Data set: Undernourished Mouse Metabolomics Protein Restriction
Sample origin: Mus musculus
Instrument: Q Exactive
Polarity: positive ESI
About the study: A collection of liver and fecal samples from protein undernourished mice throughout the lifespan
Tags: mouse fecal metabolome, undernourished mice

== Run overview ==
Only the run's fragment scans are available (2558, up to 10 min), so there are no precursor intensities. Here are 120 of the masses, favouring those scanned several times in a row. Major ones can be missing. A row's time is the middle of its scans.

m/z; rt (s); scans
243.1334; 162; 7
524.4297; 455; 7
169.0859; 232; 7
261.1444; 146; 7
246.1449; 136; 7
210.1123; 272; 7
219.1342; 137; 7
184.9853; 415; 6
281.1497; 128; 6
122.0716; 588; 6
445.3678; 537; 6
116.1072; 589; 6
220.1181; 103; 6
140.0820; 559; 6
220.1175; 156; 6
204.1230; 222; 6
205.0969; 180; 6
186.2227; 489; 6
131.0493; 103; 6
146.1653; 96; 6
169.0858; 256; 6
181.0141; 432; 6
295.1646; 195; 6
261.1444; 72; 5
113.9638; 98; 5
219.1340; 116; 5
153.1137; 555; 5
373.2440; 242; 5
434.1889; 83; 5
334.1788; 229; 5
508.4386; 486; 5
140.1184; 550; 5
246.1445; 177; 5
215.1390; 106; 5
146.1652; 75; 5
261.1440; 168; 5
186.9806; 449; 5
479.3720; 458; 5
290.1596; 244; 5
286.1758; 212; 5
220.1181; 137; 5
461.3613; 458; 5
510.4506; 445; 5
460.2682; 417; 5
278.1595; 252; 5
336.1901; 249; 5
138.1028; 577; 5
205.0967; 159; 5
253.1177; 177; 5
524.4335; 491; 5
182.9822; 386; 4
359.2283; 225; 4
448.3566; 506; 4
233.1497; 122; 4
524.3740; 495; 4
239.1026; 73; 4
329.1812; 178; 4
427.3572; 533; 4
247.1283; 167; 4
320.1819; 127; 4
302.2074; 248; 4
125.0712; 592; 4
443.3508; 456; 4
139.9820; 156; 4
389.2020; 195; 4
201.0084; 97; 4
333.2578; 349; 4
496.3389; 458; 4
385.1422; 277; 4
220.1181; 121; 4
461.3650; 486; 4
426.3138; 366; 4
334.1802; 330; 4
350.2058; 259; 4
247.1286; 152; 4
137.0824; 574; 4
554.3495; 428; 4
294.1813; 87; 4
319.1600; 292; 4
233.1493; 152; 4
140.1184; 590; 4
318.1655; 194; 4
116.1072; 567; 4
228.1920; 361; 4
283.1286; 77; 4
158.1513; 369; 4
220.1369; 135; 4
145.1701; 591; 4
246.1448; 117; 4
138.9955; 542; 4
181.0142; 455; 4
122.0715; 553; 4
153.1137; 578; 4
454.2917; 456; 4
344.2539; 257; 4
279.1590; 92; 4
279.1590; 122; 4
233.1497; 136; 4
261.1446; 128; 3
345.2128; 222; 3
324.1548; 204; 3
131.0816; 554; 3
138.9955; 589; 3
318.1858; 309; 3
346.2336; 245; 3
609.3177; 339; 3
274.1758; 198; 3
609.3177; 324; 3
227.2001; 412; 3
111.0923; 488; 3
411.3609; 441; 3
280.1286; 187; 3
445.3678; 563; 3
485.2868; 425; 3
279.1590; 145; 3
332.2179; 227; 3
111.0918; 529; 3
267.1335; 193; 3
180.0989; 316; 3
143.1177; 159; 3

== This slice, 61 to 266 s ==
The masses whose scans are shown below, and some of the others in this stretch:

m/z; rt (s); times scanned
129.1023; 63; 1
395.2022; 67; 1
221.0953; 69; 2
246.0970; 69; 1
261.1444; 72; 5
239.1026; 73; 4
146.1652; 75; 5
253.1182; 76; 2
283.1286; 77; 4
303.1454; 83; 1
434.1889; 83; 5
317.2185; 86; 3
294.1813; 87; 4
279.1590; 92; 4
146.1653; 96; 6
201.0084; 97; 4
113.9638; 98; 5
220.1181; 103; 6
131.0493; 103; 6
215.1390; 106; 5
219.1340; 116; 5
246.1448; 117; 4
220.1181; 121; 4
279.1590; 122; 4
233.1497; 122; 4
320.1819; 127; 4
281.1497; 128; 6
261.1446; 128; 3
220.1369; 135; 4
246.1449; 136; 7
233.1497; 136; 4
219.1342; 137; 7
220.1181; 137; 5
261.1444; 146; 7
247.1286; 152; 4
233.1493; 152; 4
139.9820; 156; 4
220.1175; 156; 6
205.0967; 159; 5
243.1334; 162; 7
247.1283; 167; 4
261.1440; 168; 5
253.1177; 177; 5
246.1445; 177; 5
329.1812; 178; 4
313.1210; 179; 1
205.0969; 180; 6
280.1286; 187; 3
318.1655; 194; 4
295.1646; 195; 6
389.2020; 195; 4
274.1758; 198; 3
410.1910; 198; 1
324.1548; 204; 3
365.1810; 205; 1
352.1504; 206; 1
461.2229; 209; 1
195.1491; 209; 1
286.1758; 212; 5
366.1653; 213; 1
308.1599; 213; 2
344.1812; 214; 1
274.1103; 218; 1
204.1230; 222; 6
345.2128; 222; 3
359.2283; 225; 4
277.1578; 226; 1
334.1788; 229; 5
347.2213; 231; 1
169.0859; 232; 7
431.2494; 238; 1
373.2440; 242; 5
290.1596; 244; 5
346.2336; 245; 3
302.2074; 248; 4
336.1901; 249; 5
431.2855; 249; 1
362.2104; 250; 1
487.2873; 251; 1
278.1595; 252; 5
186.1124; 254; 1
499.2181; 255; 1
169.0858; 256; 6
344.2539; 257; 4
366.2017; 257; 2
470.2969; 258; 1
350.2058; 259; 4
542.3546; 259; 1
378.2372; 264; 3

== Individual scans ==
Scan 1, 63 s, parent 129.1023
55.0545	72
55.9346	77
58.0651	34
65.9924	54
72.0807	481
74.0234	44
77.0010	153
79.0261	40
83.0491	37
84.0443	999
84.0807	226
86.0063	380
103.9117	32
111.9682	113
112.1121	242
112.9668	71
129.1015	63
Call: The ion is C6H13N2O+. Possibly formed in the source. (p = 0.91).
Peak assignments:
- 55.0545 C4H7+ (C2H6N2O lost)
- 72.0807 C4H10N+ (C2H3NO lost)
- 84.0443 C4H6NO+ (C2H7N lost)
- 84.0807 C5H10N+ (CH3NO lost)
- 129.1015 C6H13N2O+ (precursor)

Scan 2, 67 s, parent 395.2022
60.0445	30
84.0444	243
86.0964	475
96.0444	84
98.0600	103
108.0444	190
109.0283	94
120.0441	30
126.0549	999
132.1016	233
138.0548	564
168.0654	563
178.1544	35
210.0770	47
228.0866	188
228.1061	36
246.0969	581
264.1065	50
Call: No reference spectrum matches. Formula: undetermined. Low-mass fragments fit 86.0964 C5H12N+, 84.0444 C4H6NO+. Possible markers: 86.0964 (leucine or isoleucine immonium), 84.0444 (glutamate or glutamine fragment).

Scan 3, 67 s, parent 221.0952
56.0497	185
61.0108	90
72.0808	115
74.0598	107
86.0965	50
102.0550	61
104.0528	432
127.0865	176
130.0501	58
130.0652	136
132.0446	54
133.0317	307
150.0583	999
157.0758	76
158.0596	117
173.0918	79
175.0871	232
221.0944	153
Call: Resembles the [M+H]+ spectrum of Met-C4:0 (CCCC(=O)NC(CCSC)C(=O)O, m/z 220.1002); the precursor differs by +N -CH. (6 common, 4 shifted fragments) Formula C8H16N2O3S, [M+H]+. The formula is firmer than the structure.
Peak assignments:
- 56.0497 C3H6N+
- 61.0108 C2H5S+
- 74.0598 C3H8NO+
- 102.0550 C4H8NO2+
- 104.0528 C4H10NS+
- 127.0865 C6H11N2O+ (C2H6O2S lost)
- 133.0317 C5H9O2S+ (C3H8N2O lost)
- 150.0583 C5H12NO2S+ (C3H5NO lost)
- 173.0918 C7H13N2O3+ (CH4S lost)
- 221.0944 C8H17N2O3S+ (precursor)

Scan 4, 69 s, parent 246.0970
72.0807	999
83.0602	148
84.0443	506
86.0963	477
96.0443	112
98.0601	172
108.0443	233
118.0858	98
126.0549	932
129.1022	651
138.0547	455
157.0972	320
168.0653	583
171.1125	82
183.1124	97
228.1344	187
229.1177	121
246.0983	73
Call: Ion formula probably C10H16NO6+. (p = 0.89).
Peak assignments:
- 72.0807 C4H10N+
- 84.0443 C4H6NO+
- 86.0963 C5H12N+
- 96.0443 C5H6NO+
- 98.0601 C5H8NO+
- 108.0443 C6H6NO+
- 118.0858 C5H12NO2+
- 126.0549 C6H8NO2+
- 138.0547 C7H8NO2+
- 168.0653 C8H10NO3+ (C2H6O3 lost)
- 246.0983 C10H16NO6+ (precursor)

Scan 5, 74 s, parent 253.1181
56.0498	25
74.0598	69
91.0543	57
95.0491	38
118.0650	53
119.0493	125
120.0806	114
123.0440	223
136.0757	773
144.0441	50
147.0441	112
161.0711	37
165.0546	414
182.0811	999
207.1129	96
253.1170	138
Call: Likely formula C12H16N2O4 ([M+H]+, ion C12H17N2O4+). (p = 0.99).
Peak assignments:
- 74.0598 C3H8NO+
- 91.0543 C7H7+
- 118.0650 C8H8N+
- 119.0493 C8H7O+
- 120.0806 C8H10N+
- 123.0440 C7H7O2+
- 136.0757 C8H10NO+
- 144.0441 C9H6NO+
- 147.0441 C9H7O2+
- 165.0546 C9H9O3+ (C3H8N2O lost)
- 182.0811 C9H12NO3+ (C3H5NO lost)
- 207.1129 C11H15N2O2+ (CH2O2 lost)
- 253.1170 C12H17N2O4+ (precursor)
Ranked candidates for C12H16N2O4 [M+H]+:
- 0.50 CC(N)C(=O)NC(Cc1ccc(O)cc1)C(=O)O
- 0.03 CNCC(=O)NC(Cc1ccc(O)cc1)C(=O)O
- 0.47 none of these

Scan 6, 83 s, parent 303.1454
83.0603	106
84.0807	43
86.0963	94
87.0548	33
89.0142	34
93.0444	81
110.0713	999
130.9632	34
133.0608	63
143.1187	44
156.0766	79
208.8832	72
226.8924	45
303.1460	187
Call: Likely formula C15H18N4O3 ([M+H]+, ion C15H19N4O3+). (p = 0.99). Class: Carboxylic acids and derivatives.
Peak assignments:
- 83.0603 C4H7N2+
- 84.0807 C5H10N+
- 86.0963 C5H12N+
- 93.0444 C5H5N2+
- 110.0713 C5H8N3+
- 133.0608 C4H9N2O3+
- 156.0766 C6H10N3O2+
- 303.1460 C15H19N4O3+ (precursor)
Ranked candidates for C15H18N4O3 [M+H]+:
- 0.45 Histidinyl-Phenylalanine, NC(Cc1cnc[nH]1)C(=O)NC(Cc1ccccc1)C(=O)O
- 0.55 none of these

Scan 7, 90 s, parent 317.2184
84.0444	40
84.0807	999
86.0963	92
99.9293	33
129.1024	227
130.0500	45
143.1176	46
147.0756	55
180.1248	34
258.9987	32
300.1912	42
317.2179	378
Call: Likely formula C14H28N4O4 ([M+H]+, ion C14H29N4O4+). (p = 0.97).
Peak assignments:
- 84.0444 C4H6NO+
- 84.0807 C5H10N+
- 86.0963 C5H12N+
- 129.1024 C6H13N2O+
- 130.0500 C5H8NO3+
- 143.1176 C7H15N2O+
- 147.0756 C5H11N2O3+
- 300.1912 C14H26N3O4+ (NH3 lost)
- 317.2179 C14H29N4O4+ (precursor)
Ranked candidates for C14H28N4O4 [M+H]+:
- 0.08 Lys-Gly-Ile, CCC(C)C(NC(=O)CNC(=O)C(N)CCCCN)C(=O)O
- 0.06 Lys-Gly-Leu, CC(C)CC(NC(=O)CNC(=O)C(N)CCCCN)C(=O)O
- 0.86 none of these

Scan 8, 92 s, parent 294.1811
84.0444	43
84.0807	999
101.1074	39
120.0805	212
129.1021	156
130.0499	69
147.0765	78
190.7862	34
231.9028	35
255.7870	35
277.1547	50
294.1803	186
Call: Likely formula C15H23N3O3 ([M+H]+, ion C15H24N3O3+). (p = 0.99).
Peak assignments:
- 84.0444 C4H6NO+
- 84.0807 C5H10N+
- 120.0805 C8H10N+
- 129.1021 C6H13N2O+
- 130.0499 C5H8NO3+
- 147.0765 C5H11N2O3+
- 277.1547 C15H21N2O3+ (NH3 lost)
- 294.1803 C15H24N3O3+ (precursor)
Ranked candidates for C15H23N3O3 [M+H]+:
- 0.47 Lysylphenylalanine, NCCCCC(N)C(=O)NC(Cc1ccccc1)C(=O)O
- 0.11 phenylalanyllysine, NCCCCC(NC(=O)C(N)Cc1ccccc1)C(=O)O
- 0.42 none of these

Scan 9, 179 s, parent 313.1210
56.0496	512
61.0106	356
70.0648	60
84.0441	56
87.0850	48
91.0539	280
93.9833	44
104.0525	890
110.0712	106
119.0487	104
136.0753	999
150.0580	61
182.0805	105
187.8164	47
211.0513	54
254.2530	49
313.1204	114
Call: Likely Methionyl-tyrosine, CSCCC(N)C(=O)NC(Cc1ccc(O)cc1)C(=O)O or a close isomer (C14H20N2O4S, [M+H]+). (p = 0.73).
Peak assignments:
- 56.0496 C3H6N+
- 61.0106 C2H5S+
- 70.0648 C4H8N+
- 84.0441 C4H6NO+
- 91.0539 C7H7+
- 104.0525 C4H10NS+
- 119.0487 C8H7O+
- 136.0753 C8H10NO+
- 150.0580 C5H12NO2S+
- 182.0805 C9H12NO3+
- 313.1204 C14H21N2O4S+ (precursor)

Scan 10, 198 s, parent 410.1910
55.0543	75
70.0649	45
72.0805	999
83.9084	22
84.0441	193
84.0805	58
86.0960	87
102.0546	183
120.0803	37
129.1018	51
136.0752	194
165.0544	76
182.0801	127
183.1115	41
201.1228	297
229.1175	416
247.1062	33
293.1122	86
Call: Level 3: related to the [M+H]+ ion of Glu-Val-Phe, CC(C)C(NC(=O)C(N)CCC(=O)O)C(=O)NC(Cc1ccccc1)C(=O)O, with +O (+15.9949 Da). 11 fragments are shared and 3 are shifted. Ion C19H28N3O7+, neutral C19H27N3O7. Treat the relationship as a lead only.
Peak assignments:
- 55.0543 C4H7+
- 70.0649 C4H8N+
- 72.0805 C4H10N+
- 84.0441 C4H6NO+
- 84.0805 C5H10N+
- 86.0960 C5H12N+
- 102.0546 C4H8NO2+
- 120.0803 C8H10N+
- 129.1018 C6H13N2O+
- 136.0752 C8H10NO+
- 165.0544 C9H9O3+
- 182.0801 C9H12NO3+
- 183.1115 C9H15N2O2+
- 201.1228 C9H17N2O3+
- 229.1175 C10H17N2O4+

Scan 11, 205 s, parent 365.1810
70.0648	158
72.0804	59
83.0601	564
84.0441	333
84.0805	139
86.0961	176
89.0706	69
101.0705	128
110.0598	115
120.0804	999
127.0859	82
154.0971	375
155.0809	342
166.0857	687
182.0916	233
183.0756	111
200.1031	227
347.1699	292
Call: Likely Gln-Ala-Phe, CC(NC(=O)C(N)CCC(N)=O)C(=O)NC(Cc1ccccc1)C(=O)O or a close isomer (C17H24N4O5, [M+H]+). (p = 0.74). Class: Polypeptides.
Peak assignments:
- 70.0648 C4H8N+
- 72.0804 C4H10N+
- 83.0601 C4H7N2+
- 84.0441 C4H6NO+
- 84.0805 C5H10N+
- 86.0961 C5H12N+
- 89.0706 C3H9N2O+
- 101.0705 C4H9N2O+
- 110.0598 C6H8NO+
- 120.0804 C8H10N+
- 127.0859 C6H11N2O+
- 154.0971 C7H12N3O+
- 155.0809 C7H11N2O2+
- 166.0857 C9H12NO2+
- 182.0916 C8H12N3O2+
- 183.0756 C8H11N2O3+
- 200.1031 C8H14N3O3+
- 347.1699 C17H23N4O4+ (H2O lost)

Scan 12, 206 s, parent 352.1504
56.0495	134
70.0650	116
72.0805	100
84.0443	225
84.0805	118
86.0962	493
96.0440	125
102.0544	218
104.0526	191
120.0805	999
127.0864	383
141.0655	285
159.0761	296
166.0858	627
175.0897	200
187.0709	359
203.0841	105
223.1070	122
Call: Likely formula C16H21N3O6 ([M+H]+, ion C16H22N3O6+). (p = 0.95).
Peak assignments:
- 56.0495 C3H6N+
- 70.0650 C4H8N+
- 72.0805 C4H10N+
- 84.0443 C4H6NO+
- 84.0805 C5H10N+
- 86.0962 C5H12N+
- 96.0440 C5H6NO+
- 102.0544 C4H8NO2+
- 120.0805 C8H10N+
- 127.0864 C6H11N2O+
- 141.0655 C6H9N2O2+
- 159.0761 C6H11N2O3+
- 166.0858 C9H12NO2+
- 187.0709 C7H11N2O4+
- 223.1070 C11H15N2O3+

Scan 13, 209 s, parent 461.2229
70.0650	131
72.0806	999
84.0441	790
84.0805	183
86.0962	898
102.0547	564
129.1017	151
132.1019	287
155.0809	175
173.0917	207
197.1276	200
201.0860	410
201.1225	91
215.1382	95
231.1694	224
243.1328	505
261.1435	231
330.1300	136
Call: Likely formula C19H32N4O9 ([M+H]+, ion C19H33N4O9+). (p = 0.94). Class: Polypeptides.
Peak assignments:
- 70.0650 C4H8N+
- 72.0806 C4H10N+
- 84.0441 C4H6NO+
- 84.0805 C5H10N+
- 86.0962 C5H12N+
- 102.0547 C4H8NO2+
- 129.1017 C6H13N2O+
- 132.1019 C6H14NO2+
- 155.0809 C7H11N2O2+
- 173.0917 C7H13N2O3+
- 197.1276 C10H17N2O2+
- 201.0860 C8H13N2O4+
- 201.1225 C9H17N2O3+
- 215.1382 C10H19N2O3+
- 231.1694 C11H23N2O3+
- 243.1328 C11H19N2O4+
- 261.1435 C11H21N2O5+
- 330.1300 C13H20N3O7+

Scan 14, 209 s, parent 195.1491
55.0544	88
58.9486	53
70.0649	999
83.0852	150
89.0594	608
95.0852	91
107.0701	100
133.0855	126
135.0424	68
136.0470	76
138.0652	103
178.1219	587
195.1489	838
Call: The ion is C11H19N2O+. (p = 0.99).
Peak assignments:
- 55.0544 C4H7+
- 70.0649 C4H8N+
- 83.0852 C6H11+
- 95.0852 C7H11+
- 178.1219 C11H16NO+ (NH3 lost)
- 195.1489 C11H19N2O+ (precursor)
Ranked candidates for C11H18N2O [M+H]+:
- 0.07 2-amino-N-but-3-ynylcyclohexane-1-carboxamide, C#CCCNC(=O)C1CCCCC1N
- 0.05 3-amino-N-but-3-ynylcyclohexane-1-carboxamide, C#CCCNC(=O)C1CCCC(N)C1
- 0.88 none of these

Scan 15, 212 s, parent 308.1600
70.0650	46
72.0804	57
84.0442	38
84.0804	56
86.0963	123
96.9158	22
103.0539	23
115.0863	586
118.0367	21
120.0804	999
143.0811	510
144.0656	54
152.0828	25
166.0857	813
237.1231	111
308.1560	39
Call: Likely formula C15H21N3O4 ([M+H]+, ion C15H22N3O4+). (p = 0.99).
Peak assignments:
- 70.0650 C4H8N+
- 72.0804 C4H10N+
- 84.0804 C5H10N+
- 86.0963 C5H12N+
- 115.0863 C5H11N2O+
- 120.0804 C8H10N+
- 143.0811 C6H11N2O2+
- 144.0656 C6H10NO3+
- 166.0857 C9H12NO2+
- 237.1231 C12H17N2O3+ (C3H5NO lost)

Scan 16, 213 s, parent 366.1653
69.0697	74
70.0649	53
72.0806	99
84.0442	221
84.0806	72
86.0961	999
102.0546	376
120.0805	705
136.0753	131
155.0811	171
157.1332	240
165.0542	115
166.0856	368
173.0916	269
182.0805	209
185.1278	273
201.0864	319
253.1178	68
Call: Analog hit: Glu-Val-Phe | CC(C)C(NC(=O)C(N)CCC(=O)O)C(=O)NC(Cc1ccccc1)C(=O)O | [M+H]+ | delta -28.0313 | -C2H4. (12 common, 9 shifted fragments) Formula C17H23N3O6, [M+H]+. The link is tentative.
Peak assignments:
- 70.0649 C4H8N+
- 72.0806 C4H10N+
- 84.0442 C4H6NO+
- 84.0806 C5H10N+
- 86.0961 C5H12N+
- 102.0546 C4H8NO2+
- 120.0805 C8H10N+
- 136.0753 C8H10NO+
- 155.0811 C7H11N2O2+
- 157.1332 C8H17N2O+
- 166.0856 C9H12NO2+
- 173.0916 C7H13N2O3+
- 201.0864 C8H13N2O4+

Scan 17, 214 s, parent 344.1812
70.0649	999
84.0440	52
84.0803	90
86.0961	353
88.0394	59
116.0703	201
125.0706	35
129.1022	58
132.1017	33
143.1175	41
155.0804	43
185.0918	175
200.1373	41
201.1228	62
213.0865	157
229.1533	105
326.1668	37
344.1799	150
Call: [M+H]+ of C15H25N3O6; a weak lead is Asp-Pro-Ile, CCC(C)C(NC(=O)C1CCCN1C(=O)C(N)CC(=O)O)C(=O)O or something close to it. (p = 0.51).
Peak assignments:
- 70.0649 C4H8N+
- 84.0440 C4H6NO+
- 84.0803 C5H10N+
- 86.0961 C5H12N+
- 88.0394 C3H6NO2+
- 116.0703 C5H10NO2+
- 129.1022 C6H13N2O+
- 143.1175 C7H15N2O+
- 155.0804 C7H11N2O2+
- 185.0918 C8H13N2O3+
- 201.1228 C9H17N2O3+
- 213.0865 C9H13N2O4+
- 229.1533 C11H21N2O3+
- 344.1799 C15H26N3O6+ (precursor)
Ranked candidates for C15H25N3O6 [M+H]+:
- 0.25 Asp-Pro-Ile, CCC(C)C(NC(=O)C1CCCN1C(=O)C(N)CC(=O)O)C(=O)O
- 0.05 Asp-Pro-Leu, CC(C)CC(NC(=O)C1CCCN1C(=O)C(N)CC(=O)O)C(=O)O
- 0.04 Asp-Ile-Pro, CCC(C)C(NC(=O)C(N)CC(=O)O)C(=O)N1CCCC1C(=O)O
- 0.03 Pro-Asp-Ile, CCC(C)C(NC(=O)C(CC(=O)O)NC(=O)C1CCCN1)C(=O)O
- 0.63 none of these

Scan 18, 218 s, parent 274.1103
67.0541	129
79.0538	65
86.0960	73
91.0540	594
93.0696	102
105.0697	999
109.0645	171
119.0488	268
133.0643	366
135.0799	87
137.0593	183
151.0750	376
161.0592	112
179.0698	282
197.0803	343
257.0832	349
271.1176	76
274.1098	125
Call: Ion formula probably C12H20NO4S+. (p = 0.80).
Peak assignments:
- 67.0541 C5H7+
- 79.0538 C6H7+
- 91.0540 C7H7+
- 93.0696 C7H9+
- 105.0697 C8H9+
- 109.0645 C7H9O+
- 119.0488 C8H7O+
- 133.0643 C9H9O+
- 135.0799 C9H11O+
- 137.0593 C8H9O2+
- 151.0750 C9H11O2+
- 161.0592 C10H9O2+
- 179.0698 C10H11O3+
- 197.0803 C10H13O4+ (C2H7NS lost)
- 257.0832 C12H17O4S+ (NH3 lost)
- 274.1098 C12H20NO4S+ (precursor)

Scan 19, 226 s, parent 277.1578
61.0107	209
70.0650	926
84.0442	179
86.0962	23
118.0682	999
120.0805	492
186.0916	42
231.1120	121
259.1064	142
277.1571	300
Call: Likely formula C12H24N2O3S ([M+H]+, ion C12H25N2O3S+). (p = 0.96).
Peak assignments:
- 61.0107 C2H5S+
- 70.0650 C4H8N+
- 84.0442 C4H6NO+
- 118.0682 C5H12NS+
- 120.0805 C8H10N+
- 277.1571 C12H25N2O3S+ (precursor)

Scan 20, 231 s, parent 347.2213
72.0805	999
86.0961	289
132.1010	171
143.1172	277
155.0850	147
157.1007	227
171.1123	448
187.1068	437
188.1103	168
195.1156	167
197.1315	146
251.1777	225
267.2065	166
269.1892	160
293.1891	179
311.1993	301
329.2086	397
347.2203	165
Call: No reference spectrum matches. Formula: undetermined. Neutral losses: 2 H2O to 311.1993, 3 H2O to 293.1891. Low-mass fragments fit 157.1007 C12H13+, 155.0850 C12H11+, 86.0961 C5H12N+, 72.0805 C4H10N+. Possible markers: 86.0961 (leucine or isoleucine immonium).

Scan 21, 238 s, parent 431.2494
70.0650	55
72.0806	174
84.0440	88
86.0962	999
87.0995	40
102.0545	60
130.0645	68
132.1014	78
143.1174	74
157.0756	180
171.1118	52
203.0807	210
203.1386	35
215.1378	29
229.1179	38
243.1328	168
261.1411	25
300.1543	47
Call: Likely formula C19H34N4O7 ([M+H]+, ion C19H35N4O7+). (p = 0.93).
Peak assignments:
- 70.0650 C4H8N+
- 72.0806 C4H10N+
- 84.0440 C4H6NO+
- 86.0962 C5H12N+
- 102.0545 C4H8NO2+
- 130.0645 C9H8N+
- 132.1014 C6H14NO2+
- 143.1174 C7H15N2O+
- 157.0756 C10H9N2+
- 171.1118 C8H15N2O2+
- 203.0807 C11H11N2O2+
- 243.1328 C11H19N2O4+
- 300.1543 C13H22N3O5+

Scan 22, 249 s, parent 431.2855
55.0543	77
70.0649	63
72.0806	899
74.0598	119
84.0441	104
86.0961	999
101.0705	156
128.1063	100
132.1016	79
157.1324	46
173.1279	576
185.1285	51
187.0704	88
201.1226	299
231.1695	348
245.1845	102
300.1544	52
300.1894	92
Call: Likely formula C20H38N4O6 ([M+H]+, ion C20H39N4O6+). (p = 0.97).
Peak assignments:
- 55.0543 C4H7+
- 70.0649 C4H8N+
- 72.0806 C4H10N+
- 74.0598 C3H8NO+
- 84.0441 C4H6NO+
- 86.0961 C5H12N+
- 101.0705 C4H9N2O+
- 128.1063 C7H14NO+
- 132.1016 C6H14NO2+
- 157.1324 C8H17N2O+
- 173.1279 C8H17N2O2+
- 185.1285 C9H17N2O2+
- 187.0704 C7H11N2O4+
- 201.1226 C9H17N2O3+
- 231.1695 C11H23N2O3+
- 245.1845 C12H25N2O3+
- 300.1544 C13H22N3O5+
- 300.1894 C14H26N3O4+

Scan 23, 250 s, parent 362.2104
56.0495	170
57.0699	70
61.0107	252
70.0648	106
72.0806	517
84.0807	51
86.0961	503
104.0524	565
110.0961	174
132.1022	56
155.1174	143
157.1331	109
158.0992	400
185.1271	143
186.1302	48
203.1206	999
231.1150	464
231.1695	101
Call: Likely formula C16H31N3O4S ([M+H]+, ion C16H32N3O4S+). (p = 1.00).
Peak assignments:
- 56.0495 C3H6N+
- 57.0699 C4H9+
- 61.0107 C2H5S+
- 70.0648 C4H8N+
- 72.0806 C4H10N+
- 84.0807 C5H10N+
- 86.0961 C5H12N+
- 104.0524 C4H10NS+
- 110.0961 C7H12N+
- 132.1022 C6H14NO2+
- 155.1174 C8H15N2O+
- 157.1331 C8H17N2O+
- 158.0992 C8H16NS+
- 185.1271 C9H17N2O2+
- 203.1206 C9H19N2OS+
- 231.1150 C10H19N2O2S+
- 231.1695 C11H23N2O3+

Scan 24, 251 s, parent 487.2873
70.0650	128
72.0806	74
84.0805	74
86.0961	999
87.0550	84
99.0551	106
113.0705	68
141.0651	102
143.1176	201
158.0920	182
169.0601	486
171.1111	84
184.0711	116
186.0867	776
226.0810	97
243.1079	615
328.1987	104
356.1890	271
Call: Likely formula C21H38N6O7 ([M+H]+, ion C21H39N6O7+). (p = 0.99).
Peak assignments:
- 70.0650 C4H8N+
- 72.0806 C4H10N+
- 84.0805 C5H10N+
- 86.0961 C5H12N+
- 87.0550 C3H7N2O+
- 99.0551 C4H7N2O+
- 113.0705 C5H9N2O+
- 141.0651 C6H9N2O2+
- 143.1176 C7H15N2O+
- 158.0920 C6H12N3O2+
- 169.0601 C7H9N2O3+
- 184.0711 C7H10N3O3+
- 186.0867 C7H12N3O3+
- 226.0810 C9H12N3O4+
- 243.1079 C9H15N4O4+

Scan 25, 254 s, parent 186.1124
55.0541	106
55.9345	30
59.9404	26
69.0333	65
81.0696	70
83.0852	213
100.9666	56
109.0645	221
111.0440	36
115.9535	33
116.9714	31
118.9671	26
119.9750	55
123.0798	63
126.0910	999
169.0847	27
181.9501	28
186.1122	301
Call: Likely formula C9H15NO3 ([M+H]+, ion C9H16NO3+). (p = 0.88).
Peak assignments:
- 55.0541 C4H7+
- 69.0333 C4H5O+
- 81.0696 C6H9+
- 83.0852 C6H11+
- 109.0645 C7H9O+ (C2H7NO2 lost)
- 123.0798 C8H11O+ (CH5NO2 lost)
- 126.0910 C7H12NO+ (C2H4O2 lost)
- 186.1122 C9H16NO3+ (precursor)

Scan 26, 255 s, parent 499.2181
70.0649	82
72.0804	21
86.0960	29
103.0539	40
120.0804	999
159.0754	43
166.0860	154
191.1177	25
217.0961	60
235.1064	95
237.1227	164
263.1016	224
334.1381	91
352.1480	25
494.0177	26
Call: Likely formula C25H30N4O7 ([M+H]+, ion C25H31N4O7+). (p = 1.00). Class: Polypeptides.
Peak assignments:
- 70.0649 C4H8N+
- 120.0804 C8H10N+
- 159.0754 C6H11N2O3+
- 166.0860 C9H12NO2+
- 217.0961 C12H13N2O2+
- 235.1064 C12H15N2O3+
- 237.1227 C12H17N2O3+
- 263.1016 C13H15N2O4+
- 334.1381 C16H20N3O5+
Ranked candidates for C25H30N4O7 [M+H]+:
- 0.21 CC(NC(=O)C(CC(=O)O)NC(=O)C(N)Cc1ccccc1)C(=O)NC(Cc1ccccc1)C(=O)O (in silico)
- 0.79 none of these

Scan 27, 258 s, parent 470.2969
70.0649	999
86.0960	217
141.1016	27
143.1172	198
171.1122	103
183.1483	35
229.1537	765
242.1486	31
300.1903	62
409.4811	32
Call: Likely formula C22H39N5O6 ([M+H]+, ion C22H40N5O6+). (p = 0.98). Class: Polypeptides.
Peak assignments:
- 70.0649 C4H8N+
- 86.0960 C5H12N+
- 143.1172 C7H15N2O+
- 171.1122 C8H15N2O2+
- 229.1537 C11H21N2O3+
- 300.1903 C14H26N3O4+

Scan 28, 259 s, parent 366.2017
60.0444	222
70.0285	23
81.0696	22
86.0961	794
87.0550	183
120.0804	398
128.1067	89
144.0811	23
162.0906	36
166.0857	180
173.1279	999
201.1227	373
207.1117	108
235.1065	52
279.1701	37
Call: Likely formula C18H27N3O5 ([M+H]+, ion C18H28N3O5+). (p = 0.93).
Peak assignments:
- 60.0444 C2H6NO+
- 86.0961 C5H12N+
- 87.0550 C3H7N2O+
- 120.0804 C8H10N+
- 128.1067 C7H14NO+
- 166.0857 C9H12NO2+
- 173.1279 C8H17N2O2+
- 201.1227 C9H17N2O3+
- 207.1117 C11H15N2O2+
- 235.1065 C12H15N2O3+
Ranked candidates for C18H27N3O5 [M+H]+:
- 0.50 Ile-Ser-Phe, CCC(C)C(N)C(=O)NC(CO)C(=O)NC(Cc1ccccc1)C(=O)O
- 0.12 Leu-Ser-Phe, CC(C)CC(N)C(=O)NC(CO)C(=O)NC(Cc1ccccc1)C(=O)O
- 0.38 none of these

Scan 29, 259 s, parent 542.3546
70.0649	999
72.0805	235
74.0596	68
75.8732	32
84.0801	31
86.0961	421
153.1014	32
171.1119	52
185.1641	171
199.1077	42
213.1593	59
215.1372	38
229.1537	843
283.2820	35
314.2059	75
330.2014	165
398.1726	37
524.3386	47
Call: Likely formula C26H47N5O7 ([M+H]+, ion C26H48N5O7+). (p = 0.95). Class: Polypeptides.
Peak assignments:
- 70.0649 C4H8N+
- 72.0805 C4H10N+
- 74.0596 C3H8NO+
- 86.0961 C5H12N+
- 171.1119 C8H15N2O2+
- 185.1641 C10H21N2O+
- 199.1077 C9H15N2O3+
- 213.1593 C11H21N2O2+
- 229.1537 C11H21N2O3+
- 314.2059 C15H28N3O4+
- 330.2014 C15H28N3O5+

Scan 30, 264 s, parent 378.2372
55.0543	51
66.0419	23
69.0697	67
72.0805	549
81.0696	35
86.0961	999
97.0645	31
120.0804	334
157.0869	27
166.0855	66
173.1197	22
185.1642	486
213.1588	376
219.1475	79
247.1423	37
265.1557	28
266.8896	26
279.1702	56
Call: Likely formula C20H31N3O4 ([M+H]+, ion C20H32N3O4+). (p = 0.99).
Peak assignments:
- 55.0543 C4H7+
- 69.0697 C5H9+
- 72.0805 C4H10N+
- 86.0961 C5H12N+
- 120.0804 C8H10N+
- 166.0855 C9H12NO2+
- 185.1642 C10H21N2O+
- 213.1588 C11H21N2O2+
- 219.1475 C13H19N2O+
- 279.1702 C15H23N2O3+ (C5H9NO lost)
Ranked candidates for C20H31N3O4 [M+H]+:
- 0.44 Ile-Val-Phe, CCC(C)C(N)C(=O)NC(C(=O)NC(Cc1ccccc1)C(=O)O)C(C)C
- 0.04 Leu-Val-Phe, CC(C)CC(N)C(=O)NC(C(=O)NC(Cc1ccccc1)C(=O)O)C(C)C
- 0.03 Val-Ile-Phe, CCC(C)C(NC(=O)C(N)C(C)C)C(=O)NC(Cc1ccccc1)C(=O)O
- 0.49 none of these

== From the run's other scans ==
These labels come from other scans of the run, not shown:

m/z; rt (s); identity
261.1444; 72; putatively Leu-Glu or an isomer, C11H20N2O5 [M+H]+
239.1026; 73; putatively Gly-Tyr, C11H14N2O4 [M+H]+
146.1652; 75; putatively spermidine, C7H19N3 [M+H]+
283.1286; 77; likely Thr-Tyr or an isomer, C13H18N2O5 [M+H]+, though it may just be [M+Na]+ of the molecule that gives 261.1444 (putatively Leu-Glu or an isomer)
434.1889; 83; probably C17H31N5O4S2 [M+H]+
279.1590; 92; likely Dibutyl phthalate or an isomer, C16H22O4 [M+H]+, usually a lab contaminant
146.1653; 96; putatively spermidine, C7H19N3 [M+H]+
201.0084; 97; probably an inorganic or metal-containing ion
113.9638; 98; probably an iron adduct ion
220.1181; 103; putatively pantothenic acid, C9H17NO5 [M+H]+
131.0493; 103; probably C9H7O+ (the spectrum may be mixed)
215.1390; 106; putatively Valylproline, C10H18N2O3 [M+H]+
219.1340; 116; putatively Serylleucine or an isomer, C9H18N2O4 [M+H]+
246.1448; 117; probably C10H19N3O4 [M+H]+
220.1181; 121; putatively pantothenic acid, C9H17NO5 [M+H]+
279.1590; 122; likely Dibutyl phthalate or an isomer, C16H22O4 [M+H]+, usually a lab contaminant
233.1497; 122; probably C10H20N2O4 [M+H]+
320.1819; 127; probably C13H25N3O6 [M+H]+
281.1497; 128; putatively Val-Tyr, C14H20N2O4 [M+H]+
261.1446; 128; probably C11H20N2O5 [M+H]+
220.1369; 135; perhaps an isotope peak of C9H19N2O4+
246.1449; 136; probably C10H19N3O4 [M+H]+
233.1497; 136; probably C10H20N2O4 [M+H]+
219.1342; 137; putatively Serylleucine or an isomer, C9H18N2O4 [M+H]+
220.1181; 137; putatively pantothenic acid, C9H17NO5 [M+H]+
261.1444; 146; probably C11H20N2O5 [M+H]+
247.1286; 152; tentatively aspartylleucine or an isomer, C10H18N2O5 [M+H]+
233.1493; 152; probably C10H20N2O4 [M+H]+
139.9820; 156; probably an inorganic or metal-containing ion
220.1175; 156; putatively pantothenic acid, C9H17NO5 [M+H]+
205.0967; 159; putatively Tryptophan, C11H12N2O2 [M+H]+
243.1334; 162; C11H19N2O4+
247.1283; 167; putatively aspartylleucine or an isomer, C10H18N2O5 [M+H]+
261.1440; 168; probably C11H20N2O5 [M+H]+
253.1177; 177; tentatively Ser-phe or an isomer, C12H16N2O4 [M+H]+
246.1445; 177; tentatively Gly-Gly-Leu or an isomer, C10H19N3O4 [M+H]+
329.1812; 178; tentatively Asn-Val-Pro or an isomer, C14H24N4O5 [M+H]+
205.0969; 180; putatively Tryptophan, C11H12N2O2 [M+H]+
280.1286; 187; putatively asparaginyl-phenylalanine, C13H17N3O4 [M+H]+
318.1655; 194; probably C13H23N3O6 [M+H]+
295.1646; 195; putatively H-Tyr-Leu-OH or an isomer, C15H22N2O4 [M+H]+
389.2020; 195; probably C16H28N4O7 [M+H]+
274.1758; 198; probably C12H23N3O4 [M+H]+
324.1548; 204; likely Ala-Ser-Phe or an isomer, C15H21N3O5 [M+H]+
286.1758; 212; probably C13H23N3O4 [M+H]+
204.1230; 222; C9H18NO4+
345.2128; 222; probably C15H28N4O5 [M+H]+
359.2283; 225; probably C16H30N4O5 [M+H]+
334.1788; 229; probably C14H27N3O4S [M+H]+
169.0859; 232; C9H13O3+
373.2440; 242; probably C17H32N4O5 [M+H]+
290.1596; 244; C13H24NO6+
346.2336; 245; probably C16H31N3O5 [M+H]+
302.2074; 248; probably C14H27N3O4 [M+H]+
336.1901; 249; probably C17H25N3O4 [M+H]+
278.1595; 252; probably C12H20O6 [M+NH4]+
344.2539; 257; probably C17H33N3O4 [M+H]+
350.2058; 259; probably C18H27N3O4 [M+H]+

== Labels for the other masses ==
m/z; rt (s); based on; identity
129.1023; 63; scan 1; C6H13N2O+
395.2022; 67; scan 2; no label
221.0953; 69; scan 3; probably C8H16N2O3S [M+H]+
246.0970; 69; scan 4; tentatively C10H16NO6+
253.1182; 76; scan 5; probably C12H16N2O4 [M+H]+
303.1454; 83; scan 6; probably C15H18N4O3 [M+H]+
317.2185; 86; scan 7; probably C14H28N4O4 [M+H]+
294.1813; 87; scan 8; probably C15H23N3O3 [M+H]+
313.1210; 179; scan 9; likely Methionyl-tyrosine or an isomer, C14H20N2O4S [M+H]+
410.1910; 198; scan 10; probably C19H27N3O7 [M+H]+
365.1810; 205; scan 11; likely Gln-Ala-Phe or an isomer, C17H24N4O5 [M+H]+
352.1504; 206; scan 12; probably C16H21N3O6 [M+H]+
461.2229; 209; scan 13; probably C19H32N4O9 [M+H]+
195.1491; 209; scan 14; C11H19N2O+
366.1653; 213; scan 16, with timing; probably C17H23N3O6 [M+H]+, though it may just be [M+Na]+ of the molecule that gives 344.1812 (tentatively Asp-Pro-Ile or an isomer)
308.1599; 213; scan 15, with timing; probably C15H21N3O4 [M+H]+, though it may just be [M+Na]+ of the molecule that gives 286.1758 (C13H23N3O4)
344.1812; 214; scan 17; tentatively Asp-Pro-Ile or an isomer, C15H25N3O6 [M+H]+
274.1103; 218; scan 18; tentatively C12H20NO4S+
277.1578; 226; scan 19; probably C12H24N2O3S [M+H]+
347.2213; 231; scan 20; no label
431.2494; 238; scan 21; probably C19H34N4O7 [M+H]+
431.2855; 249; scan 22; probably C20H38N4O6 [M+H]+
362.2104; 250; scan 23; probably C16H31N3O4S [M+H]+
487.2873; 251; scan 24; probably C21H38N6O7 [M+H]+
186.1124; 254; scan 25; probably C9H15NO3 [M+H]+
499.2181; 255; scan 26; probably C25H30N4O7 [M+H]+
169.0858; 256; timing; probably [M+H-NH3]+ of the molecule that gives 186.1124 (C9H15NO3)
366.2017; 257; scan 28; probably C18H27N3O5 [M+H]+
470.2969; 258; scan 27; probably C22H39N5O6 [M+H]+
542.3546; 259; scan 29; probably C26H47N5O7 [M+H]+
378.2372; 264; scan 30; probably C20H31N3O4 [M+H]+

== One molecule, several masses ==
- At 254 s, 2 masses probably come from one molecule, C9H15NO3: 186.1124 [M+H]+ and 169.0858 [M+H-NH3]+.